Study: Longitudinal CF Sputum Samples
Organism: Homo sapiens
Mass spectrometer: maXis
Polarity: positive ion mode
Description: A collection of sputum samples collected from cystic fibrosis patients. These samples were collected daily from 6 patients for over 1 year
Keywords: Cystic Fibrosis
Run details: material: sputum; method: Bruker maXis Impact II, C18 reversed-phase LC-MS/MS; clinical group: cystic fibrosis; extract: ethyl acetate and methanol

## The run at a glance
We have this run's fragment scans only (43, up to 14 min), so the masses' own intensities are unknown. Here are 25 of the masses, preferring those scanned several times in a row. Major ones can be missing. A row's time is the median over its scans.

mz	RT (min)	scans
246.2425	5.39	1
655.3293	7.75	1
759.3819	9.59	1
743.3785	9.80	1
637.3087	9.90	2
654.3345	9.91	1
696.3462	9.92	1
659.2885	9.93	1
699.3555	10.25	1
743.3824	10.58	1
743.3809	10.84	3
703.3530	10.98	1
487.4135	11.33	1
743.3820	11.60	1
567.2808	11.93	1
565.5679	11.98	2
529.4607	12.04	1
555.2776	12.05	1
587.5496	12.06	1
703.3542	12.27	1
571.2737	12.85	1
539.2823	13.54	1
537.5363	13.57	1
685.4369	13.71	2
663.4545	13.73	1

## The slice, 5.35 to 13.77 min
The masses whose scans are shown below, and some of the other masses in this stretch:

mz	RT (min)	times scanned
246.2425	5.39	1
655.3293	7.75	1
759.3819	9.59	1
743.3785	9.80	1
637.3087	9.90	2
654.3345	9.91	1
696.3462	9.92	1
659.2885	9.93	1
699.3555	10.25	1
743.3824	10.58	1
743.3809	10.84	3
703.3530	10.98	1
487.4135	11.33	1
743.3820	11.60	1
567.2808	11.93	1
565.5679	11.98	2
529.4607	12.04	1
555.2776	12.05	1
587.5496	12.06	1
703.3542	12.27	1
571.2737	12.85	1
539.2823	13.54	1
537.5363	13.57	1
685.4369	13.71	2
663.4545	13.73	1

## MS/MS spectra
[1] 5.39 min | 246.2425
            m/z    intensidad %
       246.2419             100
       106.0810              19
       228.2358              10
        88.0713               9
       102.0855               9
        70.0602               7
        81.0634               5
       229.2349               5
The ion is C14H32NO2+. This scan alone may not settle the call.

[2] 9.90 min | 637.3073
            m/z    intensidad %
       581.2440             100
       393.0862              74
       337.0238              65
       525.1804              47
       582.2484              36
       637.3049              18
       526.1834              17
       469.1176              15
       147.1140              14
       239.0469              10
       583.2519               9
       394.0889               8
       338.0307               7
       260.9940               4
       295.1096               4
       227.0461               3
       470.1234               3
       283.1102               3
Ion formula probably C33H51O8P2+.
Peak formulas, by exact mass: 393.0862 C15H23O8P2+ | 469.1176 C21H27O8P2+ | 525.1804 C25H35O8P2+ | 581.2440 C29H43O8P2+ loss of C4H8 | 637.3049 C33H51O8P2+ (precursor)
Chance of each structure for C33H50O8P2 [M+H]+: CC(C)(C)c1ccc(OP2(=O)OCC3(CO2)COP(=O)(Oc2ccc(C(C)(C)C)cc2C(C)(C)C)OC3)c(C(C)(C)C)c1 (44%) | not listed (56%)

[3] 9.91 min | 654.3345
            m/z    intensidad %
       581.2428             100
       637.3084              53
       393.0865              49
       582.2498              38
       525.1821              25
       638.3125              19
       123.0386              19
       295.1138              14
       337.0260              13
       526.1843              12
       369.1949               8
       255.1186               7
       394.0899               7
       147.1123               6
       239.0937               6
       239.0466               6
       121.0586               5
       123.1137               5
Neutral losses: NH3 to 637.3084. No formula scored well. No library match.

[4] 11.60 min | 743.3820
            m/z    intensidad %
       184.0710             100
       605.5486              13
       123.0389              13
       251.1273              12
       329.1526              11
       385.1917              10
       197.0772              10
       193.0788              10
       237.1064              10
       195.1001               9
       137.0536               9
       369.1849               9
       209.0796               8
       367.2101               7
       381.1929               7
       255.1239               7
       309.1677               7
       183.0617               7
No formula scored well. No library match.

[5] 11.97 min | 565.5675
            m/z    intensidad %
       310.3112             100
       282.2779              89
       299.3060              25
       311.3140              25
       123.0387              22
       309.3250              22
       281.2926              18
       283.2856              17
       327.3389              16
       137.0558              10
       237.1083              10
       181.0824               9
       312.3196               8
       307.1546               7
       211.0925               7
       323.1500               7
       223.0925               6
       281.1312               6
Tentatively N-[2-(hexadecanoylamino)ethyl]octadecanamide, CCCCCCCCCCCCCCCCCC(=O)NCCNC(=O)CCCCCCCCCCCCCCC or a related isomer (C36H72N2O2, [M+H]+). This scan alone may not settle the call.
Peak formulas, by exact mass: 281.2926 C18H37N2+ | 282.2779 C18H36NO+ | 299.3060 C18H39N2O+ | 309.3250 C20H41N2+ | 310.3112 C20H40NO+ | 327.3389 C20H43N2O+

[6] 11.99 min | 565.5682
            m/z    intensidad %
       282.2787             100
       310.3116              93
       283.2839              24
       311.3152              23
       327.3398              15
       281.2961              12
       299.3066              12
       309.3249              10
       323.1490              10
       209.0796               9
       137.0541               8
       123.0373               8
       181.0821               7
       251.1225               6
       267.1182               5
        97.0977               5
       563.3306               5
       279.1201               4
Tentatively N-[2-(hexadecanoylamino)ethyl]octadecanamide, CCCCCCCCCCCCCCCCCC(=O)NCCNC(=O)CCCCCCCCCCCCCCC or a related isomer (C36H72N2O2, [M+H]+). This scan alone may not settle the call.
Peak formulas, by exact mass: 281.2961 C18H37N2+ | 282.2787 C18H36NO+ | 299.3066 C18H39N2O+ | 309.3249 C20H41N2+ | 310.3116 C20H40NO+

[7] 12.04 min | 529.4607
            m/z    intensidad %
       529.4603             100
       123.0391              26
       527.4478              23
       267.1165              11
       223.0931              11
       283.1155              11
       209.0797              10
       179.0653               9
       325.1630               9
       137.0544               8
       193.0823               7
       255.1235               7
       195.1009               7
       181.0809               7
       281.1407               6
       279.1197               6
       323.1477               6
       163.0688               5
Ion formula probably C33H62NaO3+. Another ion of the same compound would help confirm this.

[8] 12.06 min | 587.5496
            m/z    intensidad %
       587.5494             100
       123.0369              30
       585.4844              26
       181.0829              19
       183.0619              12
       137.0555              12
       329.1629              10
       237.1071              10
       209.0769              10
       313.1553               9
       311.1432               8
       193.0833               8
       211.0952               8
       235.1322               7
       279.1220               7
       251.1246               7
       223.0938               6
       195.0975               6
Comes out with scan 5, and together they fit one molecule, C36H72N2O2, as [M+H]+ there and [M+Na]+ here. So this ion is probably C36H72N2NaO2+.

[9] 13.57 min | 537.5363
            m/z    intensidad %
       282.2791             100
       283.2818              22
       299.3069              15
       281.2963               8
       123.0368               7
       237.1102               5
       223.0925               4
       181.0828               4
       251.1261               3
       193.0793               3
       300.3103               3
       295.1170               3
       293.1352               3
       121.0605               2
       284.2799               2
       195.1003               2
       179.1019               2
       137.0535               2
Tentatively N-[2-(hexadecanoylamino)ethyl]hexadecanamide, CCCCCCCCCCCCCCCC(=O)NCCNC(=O)CCCCCCCCCCCCCCC or a related isomer (C34H68N2O2, [M+H]+).
Peak formulas, by exact mass: 281.2963 C18H37N2+ | 282.2791 C18H36NO+ | 299.3069 C18H39N2O+

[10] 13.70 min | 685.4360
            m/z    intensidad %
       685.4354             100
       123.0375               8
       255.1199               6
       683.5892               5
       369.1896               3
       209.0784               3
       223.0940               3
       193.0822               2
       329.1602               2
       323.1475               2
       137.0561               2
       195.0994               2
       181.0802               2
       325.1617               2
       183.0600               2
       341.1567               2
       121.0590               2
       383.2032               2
Ion formula probably C42H63NaO4P+. Another ion of the same compound would help confirm this.

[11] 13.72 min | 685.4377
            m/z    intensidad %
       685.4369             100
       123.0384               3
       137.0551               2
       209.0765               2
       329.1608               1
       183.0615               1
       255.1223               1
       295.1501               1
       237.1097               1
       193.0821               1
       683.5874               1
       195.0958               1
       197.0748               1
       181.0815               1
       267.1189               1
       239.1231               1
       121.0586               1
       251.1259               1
Ion formula probably C42H63NaO4P+. Another ion of the same compound would help confirm this.

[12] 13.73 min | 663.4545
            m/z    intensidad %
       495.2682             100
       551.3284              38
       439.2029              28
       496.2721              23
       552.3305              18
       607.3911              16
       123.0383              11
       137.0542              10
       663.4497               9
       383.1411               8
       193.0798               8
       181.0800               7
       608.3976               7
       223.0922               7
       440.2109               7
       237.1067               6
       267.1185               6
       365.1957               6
Tentative: Tris(2,4-di-tert-butylphenyl)phosphate (C42H63O4P, [M+H]+), CC(C)(C)c1ccc(OP(=O)(Oc2ccc(C(C)(C)C)cc2C(C)(C)C)Oc2ccc(C(C)(C)C)cc2C(C)(C)C)c(C(C)(C)C)c1, or a close isomer.
Peak formulas, by exact mass: 383.1411 C22H24O4P+ | 439.2029 C26H32O4P+ | 495.2682 C30H40O4P+ | 551.3284 C34H48O4P+ | 607.3911 C38H56O4P+ loss of C4H8 | 663.4497 C42H64O4P+ (precursor)

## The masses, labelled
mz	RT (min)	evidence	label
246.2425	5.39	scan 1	probably C14H32NO2+
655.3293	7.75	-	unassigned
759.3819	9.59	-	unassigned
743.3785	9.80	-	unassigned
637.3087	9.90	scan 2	tentatively C33H51O8P2+
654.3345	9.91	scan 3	unassigned
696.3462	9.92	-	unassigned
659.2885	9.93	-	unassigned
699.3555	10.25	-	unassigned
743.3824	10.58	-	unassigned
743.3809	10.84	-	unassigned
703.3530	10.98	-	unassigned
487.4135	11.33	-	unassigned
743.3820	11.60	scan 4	unassigned
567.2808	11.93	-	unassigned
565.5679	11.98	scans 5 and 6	tentatively N-[2-(hexadecanoylamino)ethyl]octadecanamide or an isomer, C36H72N2O2 [M+H]+, usually a lab contaminant
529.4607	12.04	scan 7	tentatively C33H62NaO3+
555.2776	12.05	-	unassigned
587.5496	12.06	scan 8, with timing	probably [M+Na]+ of the molecule that gives 565.5679 (tentatively N-[2-(hexadecanoylamino)ethyl]octadecanamide or an isomer), usually a lab contaminant
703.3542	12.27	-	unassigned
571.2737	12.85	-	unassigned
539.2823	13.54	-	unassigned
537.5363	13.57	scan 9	tentatively N-[2-(hexadecanoylamino)ethyl]hexadecanamide or an isomer, C34H68N2O2 [M+H]+, usually a lab contaminant
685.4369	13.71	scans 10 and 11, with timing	probably [M+Na]+ of the molecule that gives 663.4545 (tentatively Tris(2,4-di-tert-butylphenyl)phosphate or an isomer), usually a lab contaminant
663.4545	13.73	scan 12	tentatively Tris(2,4-di-tert-butylphenyl)phosphate or an isomer, C42H63O4P [M+H]+, usually a lab contaminant

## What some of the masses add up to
- At 11.98 min, 2 masses probably come from one molecule, tentatively N-[2-(hexadecanoylamino)ethyl]octadecanamide or an isomer (C36H72N2O2), usually a lab contaminant: 565.5679 [M+H]+ and 587.5496 [M+Na]+.
- At 13.73 min, 2 masses probably come from one molecule, tentatively Tris(2,4-di-tert-butylphenyl)phosphate or an isomer (C42H63O4P), usually a lab contaminant: 663.4545 [M+H]+ and 685.4369 [M+Na]+.